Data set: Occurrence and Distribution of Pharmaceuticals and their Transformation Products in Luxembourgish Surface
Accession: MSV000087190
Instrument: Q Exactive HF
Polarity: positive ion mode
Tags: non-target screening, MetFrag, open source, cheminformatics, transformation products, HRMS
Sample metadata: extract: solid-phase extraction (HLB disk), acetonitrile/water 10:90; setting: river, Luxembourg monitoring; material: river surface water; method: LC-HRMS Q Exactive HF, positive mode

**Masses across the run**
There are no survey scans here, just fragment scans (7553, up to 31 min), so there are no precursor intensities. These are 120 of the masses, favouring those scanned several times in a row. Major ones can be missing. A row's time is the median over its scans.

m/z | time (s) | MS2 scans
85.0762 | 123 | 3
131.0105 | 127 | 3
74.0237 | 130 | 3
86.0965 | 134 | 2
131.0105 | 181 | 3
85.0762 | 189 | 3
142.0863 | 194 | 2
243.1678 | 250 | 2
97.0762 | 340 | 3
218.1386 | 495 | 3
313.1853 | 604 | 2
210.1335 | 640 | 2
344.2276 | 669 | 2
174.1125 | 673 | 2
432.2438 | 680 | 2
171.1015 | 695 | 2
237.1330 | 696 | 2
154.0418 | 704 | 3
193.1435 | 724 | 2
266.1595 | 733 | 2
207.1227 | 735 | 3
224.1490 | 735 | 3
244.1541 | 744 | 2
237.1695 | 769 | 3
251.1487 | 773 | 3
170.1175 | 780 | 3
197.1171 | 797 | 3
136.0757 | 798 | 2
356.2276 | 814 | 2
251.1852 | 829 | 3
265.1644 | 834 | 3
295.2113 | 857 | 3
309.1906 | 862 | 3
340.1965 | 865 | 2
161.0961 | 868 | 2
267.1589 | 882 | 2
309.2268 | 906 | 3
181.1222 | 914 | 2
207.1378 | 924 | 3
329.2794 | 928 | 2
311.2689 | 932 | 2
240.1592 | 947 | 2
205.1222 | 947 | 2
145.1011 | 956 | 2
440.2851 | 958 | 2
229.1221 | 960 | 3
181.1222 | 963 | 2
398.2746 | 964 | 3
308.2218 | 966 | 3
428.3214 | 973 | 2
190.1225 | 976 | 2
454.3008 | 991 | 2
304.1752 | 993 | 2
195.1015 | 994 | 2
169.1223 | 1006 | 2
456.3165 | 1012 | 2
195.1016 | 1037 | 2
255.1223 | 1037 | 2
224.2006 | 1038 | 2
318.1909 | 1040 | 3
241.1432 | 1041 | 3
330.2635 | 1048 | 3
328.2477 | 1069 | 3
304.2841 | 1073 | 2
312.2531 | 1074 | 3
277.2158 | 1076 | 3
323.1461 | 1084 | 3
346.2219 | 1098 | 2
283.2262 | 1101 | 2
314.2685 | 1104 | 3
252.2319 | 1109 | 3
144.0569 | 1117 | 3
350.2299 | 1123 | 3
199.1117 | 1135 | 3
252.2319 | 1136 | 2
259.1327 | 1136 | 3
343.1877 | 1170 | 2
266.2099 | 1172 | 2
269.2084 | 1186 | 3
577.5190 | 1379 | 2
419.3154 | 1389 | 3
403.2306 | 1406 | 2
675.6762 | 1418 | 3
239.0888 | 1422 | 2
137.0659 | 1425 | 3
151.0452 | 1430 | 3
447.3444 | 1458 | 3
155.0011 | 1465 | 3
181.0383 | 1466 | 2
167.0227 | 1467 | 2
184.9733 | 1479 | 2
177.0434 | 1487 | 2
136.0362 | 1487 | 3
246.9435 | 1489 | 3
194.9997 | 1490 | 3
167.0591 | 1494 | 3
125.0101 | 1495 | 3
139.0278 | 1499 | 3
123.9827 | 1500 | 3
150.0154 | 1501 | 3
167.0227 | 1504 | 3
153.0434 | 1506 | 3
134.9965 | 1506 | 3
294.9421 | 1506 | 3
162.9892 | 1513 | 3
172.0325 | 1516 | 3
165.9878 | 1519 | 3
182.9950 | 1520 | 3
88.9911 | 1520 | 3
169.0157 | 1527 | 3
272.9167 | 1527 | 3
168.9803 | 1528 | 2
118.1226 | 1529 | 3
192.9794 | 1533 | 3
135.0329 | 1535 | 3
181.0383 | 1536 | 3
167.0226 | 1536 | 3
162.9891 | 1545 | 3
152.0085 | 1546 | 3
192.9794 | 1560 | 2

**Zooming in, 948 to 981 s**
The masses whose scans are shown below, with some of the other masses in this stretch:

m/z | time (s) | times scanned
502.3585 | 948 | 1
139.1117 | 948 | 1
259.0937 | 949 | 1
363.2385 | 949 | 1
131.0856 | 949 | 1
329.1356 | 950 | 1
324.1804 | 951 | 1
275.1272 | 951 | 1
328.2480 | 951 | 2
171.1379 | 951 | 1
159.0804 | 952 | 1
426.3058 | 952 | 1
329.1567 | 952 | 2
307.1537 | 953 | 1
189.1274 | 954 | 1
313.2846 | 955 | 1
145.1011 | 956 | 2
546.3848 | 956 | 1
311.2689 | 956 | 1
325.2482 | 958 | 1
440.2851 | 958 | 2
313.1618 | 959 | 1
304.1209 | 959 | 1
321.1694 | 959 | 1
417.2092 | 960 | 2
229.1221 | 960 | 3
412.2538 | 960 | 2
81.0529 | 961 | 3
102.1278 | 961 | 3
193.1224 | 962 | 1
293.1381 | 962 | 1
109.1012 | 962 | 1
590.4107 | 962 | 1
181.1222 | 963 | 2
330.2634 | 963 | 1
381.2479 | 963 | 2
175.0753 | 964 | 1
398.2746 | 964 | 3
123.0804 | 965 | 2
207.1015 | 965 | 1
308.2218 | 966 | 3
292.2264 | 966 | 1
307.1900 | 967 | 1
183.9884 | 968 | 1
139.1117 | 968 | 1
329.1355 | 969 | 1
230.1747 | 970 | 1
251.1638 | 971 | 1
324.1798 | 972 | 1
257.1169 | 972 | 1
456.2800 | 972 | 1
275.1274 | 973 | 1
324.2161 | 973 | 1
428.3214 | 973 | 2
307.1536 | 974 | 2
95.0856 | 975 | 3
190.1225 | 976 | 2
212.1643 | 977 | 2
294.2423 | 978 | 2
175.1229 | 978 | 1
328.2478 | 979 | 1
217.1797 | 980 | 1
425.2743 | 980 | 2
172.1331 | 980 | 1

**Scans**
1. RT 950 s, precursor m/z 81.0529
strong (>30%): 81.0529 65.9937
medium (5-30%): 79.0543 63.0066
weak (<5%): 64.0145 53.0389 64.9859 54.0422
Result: Tentative composition C5H6N+. What was isolated is the M+1 isotope of that ion.

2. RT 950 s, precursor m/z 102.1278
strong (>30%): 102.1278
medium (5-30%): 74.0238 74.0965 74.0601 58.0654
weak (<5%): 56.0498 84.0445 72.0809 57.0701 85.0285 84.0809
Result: Likely formula C6H15N ([M+H]+, ion C6H16N+).

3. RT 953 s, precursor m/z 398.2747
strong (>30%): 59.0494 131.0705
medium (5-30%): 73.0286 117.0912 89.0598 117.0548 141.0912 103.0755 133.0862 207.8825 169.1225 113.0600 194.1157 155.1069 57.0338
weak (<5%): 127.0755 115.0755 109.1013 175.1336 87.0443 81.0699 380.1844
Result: Likely formula C18H36O8 ([M+NH4]+, ion C18H40NO8+).
Annotated peaks:
57.0338: C3H5O+
59.0494: C3H7O+
73.0286: C3H5O2+
89.0598: C4H9O2+
103.0755: C5H11O2+
109.1013: C8H13+
113.0600: C6H9O2+
115.0755: C6H11O2+
117.0548: C5H9O3+
117.0912: C6H13O2+
127.0755: C7H11O2+
131.0705: C6H11O3+
133.0862: C6H13O3+
141.0912: C8H13O2+
155.1069: C9H15O2+
169.1225: C10H17O2+

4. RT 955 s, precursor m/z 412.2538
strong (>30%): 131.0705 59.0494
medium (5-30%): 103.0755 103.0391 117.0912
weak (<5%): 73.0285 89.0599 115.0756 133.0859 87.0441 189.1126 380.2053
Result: Likely formula C18H34O9 ([M+NH4]+, ion C18H38NO9+).
Annotated peaks:
59.0494: C3H7O+
73.0285: C3H5O2+
89.0599: C4H9O2+
103.0391: C4H7O3+
103.0755: C5H11O2+
117.0912: C6H13O2+
131.0705: C6H11O3+

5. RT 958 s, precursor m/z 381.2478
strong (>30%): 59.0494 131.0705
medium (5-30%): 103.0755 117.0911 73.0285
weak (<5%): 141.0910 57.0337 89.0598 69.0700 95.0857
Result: Appears at about the same time as scan 3, and the two masses fit one molecule, C18H36O8, as [M+NH4]+ there and [M+H]+ here. That would make the ion C18H37O8+.
Annotated peaks:
59.0494: C3H7O+
73.0285: C3H5O2+
103.0755: C5H11O2+
117.0911: C6H13O2+
131.0705: C6H11O3+
Structure candidates for C18H36O8 [M+H]+, most likely first:
CC(O)COC(C)COC(C)COC(C)COC(C)COC(C)C(=O)O (in silico), p=18%
CC(O)COC(C)COC(C)COC(C)C(=O)OC(C)COC(C)CO, p=5%
CC(O)COC(C)COC(C)COC(C)COC(C)COCCC(=O)O, p=3%
none of these, p=74%

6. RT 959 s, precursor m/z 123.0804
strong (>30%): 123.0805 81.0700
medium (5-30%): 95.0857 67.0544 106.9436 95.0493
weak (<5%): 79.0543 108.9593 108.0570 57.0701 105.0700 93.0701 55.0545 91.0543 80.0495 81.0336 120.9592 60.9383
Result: Ion formula C8H11O+; adduct and structure open. Class: Phenols.
Annotated peaks:
55.0545: C4H7+ loss of C4H4O
57.0701: C4H9+ loss of C4H2O
67.0544: C5H7+ loss of C3H4O
79.0543: C6H7+ loss of C2H4O
81.0700: C6H9+ loss of C2H2O
93.0701: C7H9+ loss of CH2O
95.0493: C6H7O+ loss of C2H4
95.0857: C7H11+ loss of CO
105.0700: C8H9+ loss of H2O
123.0805: C8H11O+ precursor

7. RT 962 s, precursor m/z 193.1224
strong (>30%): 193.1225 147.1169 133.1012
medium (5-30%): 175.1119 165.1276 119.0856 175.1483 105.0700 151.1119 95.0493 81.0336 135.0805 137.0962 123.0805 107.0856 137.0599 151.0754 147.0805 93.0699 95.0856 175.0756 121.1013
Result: Ion formula C12H17O2+; adduct and structure open.
Annotated peaks:
81.0336: C5H5O+
93.0699: C7H9+
95.0493: C6H7O+ loss of C6H10O
95.0856: C7H11+ loss of C5H6O2
105.0700: C8H9+ loss of C4H8O2
107.0856: C8H11+ loss of C4H6O2
119.0856: C9H11+ loss of C3H6O2
121.1013: C9H13+ loss of C3H4O2
123.0805: C8H11O+ loss of C4H6O
133.1012: C10H13+ loss of C2H4O2
135.0805: C9H11O+ loss of C3H6O
137.0599: C8H9O2+ loss of C4H8
137.0962: C9H13O+ loss of C3H4O
147.0805: C10H11O+ loss of C2H6O
147.1169: C11H15+ loss of CH2O2
151.0754: C9H11O2+ loss of C3H6
151.1119: C10H15O+ loss of C2H2O
165.1276: C11H17O+ loss of CO
175.1119: C12H15O+ loss of H2O
193.1225: C12H17O2+ precursor

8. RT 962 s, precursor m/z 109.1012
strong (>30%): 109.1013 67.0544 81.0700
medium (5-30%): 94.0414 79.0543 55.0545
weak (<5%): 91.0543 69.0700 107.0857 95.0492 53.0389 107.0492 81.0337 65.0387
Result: Ion formula C8H13+; adduct and structure open.
Annotated peaks:
55.0545: C4H7+ loss of C4H6
67.0544: C5H7+ loss of C3H6
69.0700: C5H9+ loss of C3H4
79.0543: C6H7+ loss of C2H6
81.0700: C6H9+ loss of C2H4
109.1013: C8H13+ precursor

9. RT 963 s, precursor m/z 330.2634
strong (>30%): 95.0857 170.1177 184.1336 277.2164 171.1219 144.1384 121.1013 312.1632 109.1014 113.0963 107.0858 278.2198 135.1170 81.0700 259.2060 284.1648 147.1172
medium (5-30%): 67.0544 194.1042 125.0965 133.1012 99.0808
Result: Ion formula C18H36NO4+; adduct and structure open.
Annotated peaks:
67.0544: C5H7+
81.0700: C6H9+
95.0857: C7H11+
99.0808: C6H11O+
107.0858: C8H11+
109.1014: C8H13+
113.0963: C7H13O+
121.1013: C9H13+
125.0965: C8H13O+
133.1012: C10H13+
135.1170: C10H15+
147.1172: C11H15+
170.1177: C9H16NO2+
184.1336: C10H18NO2+
259.2060: C18H27O+
277.2164: C18H29O2+ loss of 2 H2O + NH3

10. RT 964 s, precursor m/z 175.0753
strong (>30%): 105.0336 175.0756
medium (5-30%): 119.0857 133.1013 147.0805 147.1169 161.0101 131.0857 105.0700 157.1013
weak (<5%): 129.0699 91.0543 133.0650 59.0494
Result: Ion formula C11H11O2+; adduct and structure open.
Annotated peaks:
105.0336: C7H5O+ loss of C4H6O
105.0700: C8H9+ loss of C3H2O2
119.0857: C9H11+ loss of C2O2
131.0857: C10H11+ loss of CO2
147.0805: C10H11O+ loss of CO
175.0756: C11H11O2+ precursor

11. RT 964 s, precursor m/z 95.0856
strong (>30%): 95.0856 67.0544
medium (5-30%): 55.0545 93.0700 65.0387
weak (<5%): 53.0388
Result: Ion formula C7H11+; adduct and structure open.
Annotated peaks:
55.0545: C4H7+ loss of C3H4
65.0387: C5H5+ loss of C2H6
67.0544: C5H7+ loss of C2H4
95.0856: C7H11+ precursor

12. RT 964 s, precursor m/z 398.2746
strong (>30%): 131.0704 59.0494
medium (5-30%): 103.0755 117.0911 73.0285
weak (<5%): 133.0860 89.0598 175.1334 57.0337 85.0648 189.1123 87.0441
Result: Likely formula C18H36O8 ([M+NH4]+, ion C18H40NO8+). Class: Organooxygen compounds.
Annotated peaks:
59.0494: C3H7O+
73.0285: C3H5O2+
103.0755: C5H11O2+
117.0911: C6H13O2+
131.0704: C6H11O3+
Structure candidates for C18H36O8 [M+NH4]+, most likely first:
CC(O)COC(C)COC(C)COC(C)COC(C)COC(C)C(=O)O (in silico), p=20%
CC(O)COC(C)COC(C)COC(C)C(=O)OC(C)COC(C)CO, p=3%
none of these, p=77%

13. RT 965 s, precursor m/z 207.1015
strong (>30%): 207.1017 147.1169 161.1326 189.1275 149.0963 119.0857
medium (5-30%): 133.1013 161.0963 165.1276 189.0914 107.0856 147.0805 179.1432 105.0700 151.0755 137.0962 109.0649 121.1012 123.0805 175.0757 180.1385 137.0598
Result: Ion formula C12H15O3+; adduct and structure open.
Annotated peaks:
105.0700: C8H9+
107.0856: C8H11+
109.0649: C7H9O+ loss of C5H6O2
119.0857: C9H11+ loss of C3H4O3
121.1012: C9H13+ loss of C3H2O3
123.0805: C8H11O+ loss of C4H4O2
133.1013: C10H13+ loss of C2H2O3
137.0598: C8H9O2+ loss of C4H6O
137.0962: C9H13O+ loss of C3H2O2
147.0805: C10H11O+ loss of C2H4O2
149.0963: C10H13O+ loss of C2H2O2
151.0755: C9H11O2+ loss of C3H4O
161.0963: C11H13O+ loss of CH2O2
175.0757: C11H11O2+ loss of CH4O
189.0914: C12H13O2+ loss of H2O
207.1017: C12H15O3+ precursor

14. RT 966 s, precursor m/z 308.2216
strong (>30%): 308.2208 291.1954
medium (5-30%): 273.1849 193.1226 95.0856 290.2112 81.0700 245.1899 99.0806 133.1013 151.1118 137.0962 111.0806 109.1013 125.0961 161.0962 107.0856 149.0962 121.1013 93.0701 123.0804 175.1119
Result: Ion formula C18H30NO3+; adduct and structure open.
Annotated peaks:
81.0700: C6H9+
93.0701: C7H9+
95.0856: C7H11+
99.0806: C6H11O+
107.0856: C8H11+
109.1013: C8H13+
111.0806: C7H11O+
121.1013: C9H13+
123.0804: C8H11O+
125.0961: C8H13O+
133.1013: C10H13+
137.0962: C9H13O+
149.0962: C10H13O+
151.1118: C10H15O+
161.0962: C11H13O+
175.1119: C12H15O+
193.1226: C12H17O2+
245.1899: C17H25O+ loss of CH5NO2
273.1849: C18H25O2+ loss of H2O + NH3
290.2112: C18H28NO2+ loss of H2O
291.1954: C18H27O3+ loss of NH3
308.2208: C18H30NO3+ precursor

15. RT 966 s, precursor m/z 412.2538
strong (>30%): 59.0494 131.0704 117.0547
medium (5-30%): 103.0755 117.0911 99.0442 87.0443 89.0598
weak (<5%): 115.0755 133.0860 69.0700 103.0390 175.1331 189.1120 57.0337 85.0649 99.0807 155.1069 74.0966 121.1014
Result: Likely formula C18H34O9 ([M+NH4]+, ion C18H38NO9+).
Annotated peaks:
59.0494: C3H7O+
87.0443: C4H7O2+
89.0598: C4H9O2+
99.0442: C5H7O2+
103.0755: C5H11O2+
115.0755: C6H11O2+
117.0547: C5H9O3+
117.0911: C6H13O2+
131.0704: C6H11O3+
133.0860: C6H13O3+

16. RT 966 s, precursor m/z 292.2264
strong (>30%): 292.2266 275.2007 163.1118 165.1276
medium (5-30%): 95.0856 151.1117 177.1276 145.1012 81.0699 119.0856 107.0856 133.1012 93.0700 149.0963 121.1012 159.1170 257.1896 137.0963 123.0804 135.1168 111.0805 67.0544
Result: Tentative composition C18H30NO2+.
Annotated peaks:
67.0544: C5H7+
81.0699: C6H9+
93.0700: C7H9+
95.0856: C7H11+
107.0856: C8H11+
111.0805: C7H11O+
119.0856: C9H11+
121.1012: C9H13+
123.0804: C8H11O+
133.1012: C10H13+
135.1168: C10H15+
137.0963: C9H13O+
145.1012: C11H13+
149.0963: C10H13O+
151.1117: C10H15O+
159.1170: C12H15+
163.1118: C11H15O+
165.1276: C11H17O+
177.1276: C12H17O+
257.1896: C18H25O+ loss of H2O + NH3
275.2007: C18H27O2+ loss of NH3
292.2266: C18H30NO2+ precursor

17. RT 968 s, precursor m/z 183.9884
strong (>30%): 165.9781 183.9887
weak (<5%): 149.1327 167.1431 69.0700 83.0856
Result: Tentative composition C7H6NOS2+.
Annotated peaks:
165.9781: C7H4NS2+ loss of H2O
183.9887: C7H6NOS2+ precursor
Structure candidates for C7H5NOS2 [M+H]+, most likely first:
2-hydroxysulfanyl-1,3-benzothiazole, OSc1nc2ccccc2s1, p=42%
none of these, p=58%

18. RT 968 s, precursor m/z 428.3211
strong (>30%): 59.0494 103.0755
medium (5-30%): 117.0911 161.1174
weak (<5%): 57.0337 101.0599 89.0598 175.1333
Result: Likely formula C20H42O8 ([M+NH4]+, ion C20H46NO8+). Class: Organooxygen compounds.
Annotated peaks:
59.0494: C3H7O+
103.0755: C5H11O2+
117.0911: C6H13O2+
161.1174: C8H17O3+
Structure candidates for C20H42O8 [M+NH4]+, most likely first:
CC(O)COC(C)COC(C)COC(C)COC(C)COC(C)COCCO (in silico), p=13%
CC(CO)OCC(C)OCC(C)OCC(C)OCC(C)OCC(C)OCCO (in silico), p=4%
none of these, p=83%

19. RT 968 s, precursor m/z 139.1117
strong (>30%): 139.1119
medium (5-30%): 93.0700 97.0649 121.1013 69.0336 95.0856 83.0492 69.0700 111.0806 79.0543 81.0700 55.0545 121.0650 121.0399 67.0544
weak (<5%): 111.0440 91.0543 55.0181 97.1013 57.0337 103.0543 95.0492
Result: Ion formula C9H15O+; adduct and structure open.
Annotated peaks:
55.0181: C3H3O+ loss of C6H12
55.0545: C4H7+ loss of C5H8O
57.0337: C3H5O+ loss of C6H10
67.0544: C5H7+ loss of C4H8O
69.0336: C4H5O+ loss of C5H10
69.0700: C5H9+ loss of C4H6O
79.0543: C6H7+ loss of C3H8O
81.0700: C6H9+ loss of C3H6O
83.0492: C5H7O+ loss of C4H8
91.0543: C7H7+
93.0700: C7H9+ loss of C2H6O
95.0492: C6H7O+ loss of C3H8
95.0856: C7H11+ loss of C2H4O
97.0649: C6H9O+ loss of C3H6
97.1013: C7H13+ loss of C2H2O
111.0806: C7H11O+ loss of C2H4
121.1013: C9H13+ loss of H2O
139.1119: C9H15O+ precursor

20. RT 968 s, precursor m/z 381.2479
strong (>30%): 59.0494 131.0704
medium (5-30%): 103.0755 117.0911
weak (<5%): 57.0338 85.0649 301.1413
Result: This mass peaks at the same time as that of scan 3, and together they fit one molecule, C18H36O8, as [M+NH4]+ there and [M+H]+ here. So this ion is probably C18H37O8+.
Annotated peaks:
59.0494: C3H7O+
103.0755: C5H11O2+
117.0911: C6H13O2+
131.0704: C6H11O3+
Structure candidates for C18H36O8 [M+H]+, most likely first:
CC(O)COC(C)COC(C)COC(C)COC(C)COC(C)C(=O)O (in silico), p=18%
CC(O)COC(C)COC(C)COC(C)C(=O)OC(C)COC(C)CO, p=5%
CC(O)COC(C)COC(C)COC(C)COC(C)COCCC(=O)O, p=3%
none of these, p=74%

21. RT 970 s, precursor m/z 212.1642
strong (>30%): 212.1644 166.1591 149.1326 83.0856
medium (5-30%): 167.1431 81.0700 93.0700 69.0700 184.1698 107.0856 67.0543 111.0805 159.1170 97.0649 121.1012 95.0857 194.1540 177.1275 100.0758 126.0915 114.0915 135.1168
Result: Ion formula C12H22NO2+; adduct and structure open.
Annotated peaks:
67.0543: C5H7+
69.0700: C5H9+
81.0700: C6H9+
83.0856: C6H11+
93.0700: C7H9+
95.0857: C7H11+
97.0649: C6H9O+
100.0758: C5H10NO+
107.0856: C8H11+
111.0805: C7H11O+
114.0915: C6H12NO+ loss of C6H10O
121.1012: C9H13+ loss of C3H9NO2
126.0915: C7H12NO+ loss of C5H10O
135.1168: C10H15+ loss of C2H7NO2
149.1326: C11H17+ loss of CH5NO2
159.1170: C12H15+ loss of 2 H2O + NH3
166.1591: C11H20N+ loss of CH2O2
167.1431: C11H19O+ loss of CH3NO
177.1275: C12H17O+ loss of H2O + NH3
184.1698: C11H22NO+ loss of CO
194.1540: C12H20NO+ loss of H2O
212.1644: C12H22NO2+ precursor

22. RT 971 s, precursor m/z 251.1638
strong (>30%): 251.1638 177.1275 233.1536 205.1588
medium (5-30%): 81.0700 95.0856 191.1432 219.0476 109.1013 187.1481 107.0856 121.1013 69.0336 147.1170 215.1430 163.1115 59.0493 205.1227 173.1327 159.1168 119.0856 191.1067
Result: Likely formula C15H22O3 ([M+H]+, ion C15H23O3+).
Annotated peaks:
59.0493: C3H7O+
69.0336: C4H5O+
81.0700: C6H9+
95.0856: C7H11+
107.0856: C8H11+
109.1013: C8H13+
119.0856: C9H11+
121.1013: C9H13+
147.1170: C11H15+
159.1168: C12H15+ loss of C3H8O3
163.1115: C11H15O+ loss of C4H8O2
173.1327: C13H17+ loss of C2H6O3
177.1275: C12H17O+ loss of C3H6O2
187.1481: C14H19+ loss of CH2O2 + H2O
191.1067: C12H15O2+ loss of C3H8O
191.1432: C13H19O+ loss of C2H4O2
205.1227: C13H17O2+ loss of C2H6O
205.1588: C14H21O+ loss of CH2O2
215.1430: C15H19O+ loss of 2 H2O
233.1536: C15H21O2+ loss of H2O
251.1638: C15H23O3+ precursor

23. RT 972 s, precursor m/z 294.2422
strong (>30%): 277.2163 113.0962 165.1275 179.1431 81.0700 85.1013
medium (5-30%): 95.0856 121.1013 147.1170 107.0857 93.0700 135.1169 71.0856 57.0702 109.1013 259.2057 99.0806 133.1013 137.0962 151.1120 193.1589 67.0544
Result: Ion formula C18H32NO2+; adduct and structure open.
Annotated peaks:
57.0702: C4H9+
67.0544: C5H7+
71.0856: C5H11+
81.0700: C6H9+
85.1013: C6H13+
93.0700: C7H9+
95.0856: C7H11+
99.0806: C6H11O+
107.0857: C8H11+
109.1013: C8H13+
113.0962: C7H13O+
121.1013: C9H13+
133.1013: C10H13+
135.1169: C10H15+
137.0962: C9H13O+
147.1170: C11H15+
151.1120: C10H15O+
165.1275: C11H17O+
179.1431: C12H19O+
193.1589: C13H21O+
259.2057: C18H27O+ loss of H2O + NH3
277.2163: C18H29O2+ loss of NH3

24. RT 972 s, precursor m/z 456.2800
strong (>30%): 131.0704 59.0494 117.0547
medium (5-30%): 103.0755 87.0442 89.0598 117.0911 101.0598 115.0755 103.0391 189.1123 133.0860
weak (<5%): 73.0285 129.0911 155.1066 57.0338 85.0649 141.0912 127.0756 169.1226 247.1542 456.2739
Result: Likely formula C20H38O10 ([M+NH4]+, ion C20H42NO10+).
Annotated peaks:
59.0494: C3H7O+
87.0442: C4H7O2+
89.0598: C4H9O2+
101.0598: C5H9O2+
103.0391: C4H7O3+
103.0755: C5H11O2+
115.0755: C6H11O2+
117.0547: C5H9O3+
117.0911: C6H13O2+
131.0704: C6H11O3+
133.0860: C6H13O3+
189.1123: C9H17O4+

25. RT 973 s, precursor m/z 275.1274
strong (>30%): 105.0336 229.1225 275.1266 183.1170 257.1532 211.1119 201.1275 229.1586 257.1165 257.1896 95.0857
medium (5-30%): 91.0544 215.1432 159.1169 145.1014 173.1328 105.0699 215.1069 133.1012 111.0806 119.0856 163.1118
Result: Ion formula C16H19O4+; adduct and structure open.
Annotated peaks:
91.0544: C7H7+
95.0857: C7H11+
105.0336: C7H5O+
105.0699: C8H9+
111.0806: C7H11O+
119.0856: C9H11+
133.1012: C10H13+
145.1014: C11H13+
159.1169: C12H15+
163.1118: C11H15O+
173.1328: C13H17+
183.1170: C14H15+ loss of C2H4O4
201.1275: C14H17O+ loss of C2H2O3
211.1119: C15H15O+ loss of CH2O2 + H2O
215.1069: C14H15O2+ loss of C2H4O2
229.1225: C15H17O2+ loss of CH2O2
257.1165: C16H17O3+ loss of H2O
275.1266: C16H19O4+ precursor

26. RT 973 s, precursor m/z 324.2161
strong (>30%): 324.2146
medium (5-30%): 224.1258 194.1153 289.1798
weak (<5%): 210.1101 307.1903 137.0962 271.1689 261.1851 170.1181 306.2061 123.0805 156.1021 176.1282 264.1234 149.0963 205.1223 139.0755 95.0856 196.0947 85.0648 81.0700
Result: Mass differences fit NH3 to 307.1903, H2O to 306.2061, H2O + NH3 to 289.1798. Fragments with one fitting formula: 170.1181 C9H16NO2+, 149.0963 C10H13O+, 137.0962 C9H13O+, 95.0856 C7H11+, 85.0648 C5H9O+, 81.0700 C6H9+.

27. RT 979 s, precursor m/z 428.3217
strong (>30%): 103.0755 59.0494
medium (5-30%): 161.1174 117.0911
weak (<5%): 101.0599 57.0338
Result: Likely formula C20H42O8 ([M+NH4]+, ion C20H46NO8+). Class: Organooxygen compounds.
Annotated peaks:
59.0494: C3H7O+
101.0599: C5H9O2+
103.0755: C5H11O2+
117.0911: C6H13O2+
161.1174: C8H17O3+
Structure candidates for C20H42O8 [M+NH4]+, most likely first:
CC(O)COC(C)COC(C)COC(C)COC(C)COC(C)COCCO (in silico), p=13%
CC(CO)OCC(C)OCC(C)OCC(C)OCC(C)OCC(C)OCCO (in silico), p=4%
none of these, p=83%

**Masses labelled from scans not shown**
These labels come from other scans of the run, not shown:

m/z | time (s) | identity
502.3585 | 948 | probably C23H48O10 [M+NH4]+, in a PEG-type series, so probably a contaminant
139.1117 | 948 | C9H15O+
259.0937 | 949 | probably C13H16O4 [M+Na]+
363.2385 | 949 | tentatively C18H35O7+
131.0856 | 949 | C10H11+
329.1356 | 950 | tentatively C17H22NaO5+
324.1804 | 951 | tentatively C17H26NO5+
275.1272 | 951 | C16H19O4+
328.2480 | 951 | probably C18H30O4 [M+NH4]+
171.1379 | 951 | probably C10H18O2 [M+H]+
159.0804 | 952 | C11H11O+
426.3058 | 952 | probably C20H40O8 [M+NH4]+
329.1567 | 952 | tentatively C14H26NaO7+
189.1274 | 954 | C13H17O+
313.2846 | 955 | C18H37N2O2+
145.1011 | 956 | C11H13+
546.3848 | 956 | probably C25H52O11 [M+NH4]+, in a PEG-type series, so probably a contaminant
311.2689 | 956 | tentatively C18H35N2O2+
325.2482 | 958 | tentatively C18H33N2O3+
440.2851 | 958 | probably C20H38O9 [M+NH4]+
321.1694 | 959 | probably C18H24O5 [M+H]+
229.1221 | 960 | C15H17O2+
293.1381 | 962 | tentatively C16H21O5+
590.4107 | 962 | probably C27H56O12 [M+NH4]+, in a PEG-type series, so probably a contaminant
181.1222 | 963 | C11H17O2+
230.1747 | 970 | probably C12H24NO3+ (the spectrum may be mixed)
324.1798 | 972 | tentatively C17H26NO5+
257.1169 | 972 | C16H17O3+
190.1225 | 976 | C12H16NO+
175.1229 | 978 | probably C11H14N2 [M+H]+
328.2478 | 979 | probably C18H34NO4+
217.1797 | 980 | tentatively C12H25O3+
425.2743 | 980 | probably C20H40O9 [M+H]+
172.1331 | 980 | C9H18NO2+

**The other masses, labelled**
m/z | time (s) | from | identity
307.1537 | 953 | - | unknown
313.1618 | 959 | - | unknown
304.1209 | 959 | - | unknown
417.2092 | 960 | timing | probably [M+Na]+ of the molecule that gives 412.2538 (C18H34O9)
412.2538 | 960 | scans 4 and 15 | probably C18H34O9 [M+NH4]+
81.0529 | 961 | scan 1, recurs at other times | perhaps an isotope peak of C5H6N+ (perhaps background, or a peak's tail)
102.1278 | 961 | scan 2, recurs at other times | probably C6H15N [M+H]+ (perhaps background, or a peak's tail)
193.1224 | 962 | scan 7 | C12H17O2+
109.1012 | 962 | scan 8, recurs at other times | C8H13+ (perhaps background, or a peak's tail)
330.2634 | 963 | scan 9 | C18H36NO4+
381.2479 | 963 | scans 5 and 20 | probably C18H36O8 [M+H]+
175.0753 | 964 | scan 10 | C11H11O2+
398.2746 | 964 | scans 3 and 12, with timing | probably [M+NH4]+ of the molecule that gives 381.2479 (C18H36O8)
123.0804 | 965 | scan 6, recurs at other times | C8H11O+ (perhaps background, or a peak's tail)
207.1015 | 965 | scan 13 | C12H15O3+
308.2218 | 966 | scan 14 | C18H30NO3+
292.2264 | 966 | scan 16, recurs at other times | tentatively C18H30NO2+ (perhaps background, or a peak's tail)
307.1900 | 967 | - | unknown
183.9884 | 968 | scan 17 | tentatively C7H6NOS2+
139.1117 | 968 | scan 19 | C9H15O+
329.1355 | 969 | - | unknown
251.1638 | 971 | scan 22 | probably C15H22O3 [M+H]+
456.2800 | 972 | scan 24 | probably C20H38O10 [M+NH4]+
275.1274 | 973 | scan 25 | C16H19O4+
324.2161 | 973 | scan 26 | unknown
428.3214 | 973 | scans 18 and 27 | probably C20H42O8 [M+NH4]+
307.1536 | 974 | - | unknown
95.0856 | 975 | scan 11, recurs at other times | C7H11+ (perhaps background, or a peak's tail)
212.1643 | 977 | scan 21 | C12H22NO2+
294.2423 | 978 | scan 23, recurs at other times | C18H32NO2+ (perhaps background, or a peak's tail)

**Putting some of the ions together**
- At 960 s, 2 masses probably come from one molecule, C18H34O9: 412.2538 [M+NH4]+ and 417.2092 [M+Na]+.
- At 963 s, 2 masses probably come from one molecule, C18H36O8: 381.2479 [M+H]+ and 398.2746 [M+NH4]+.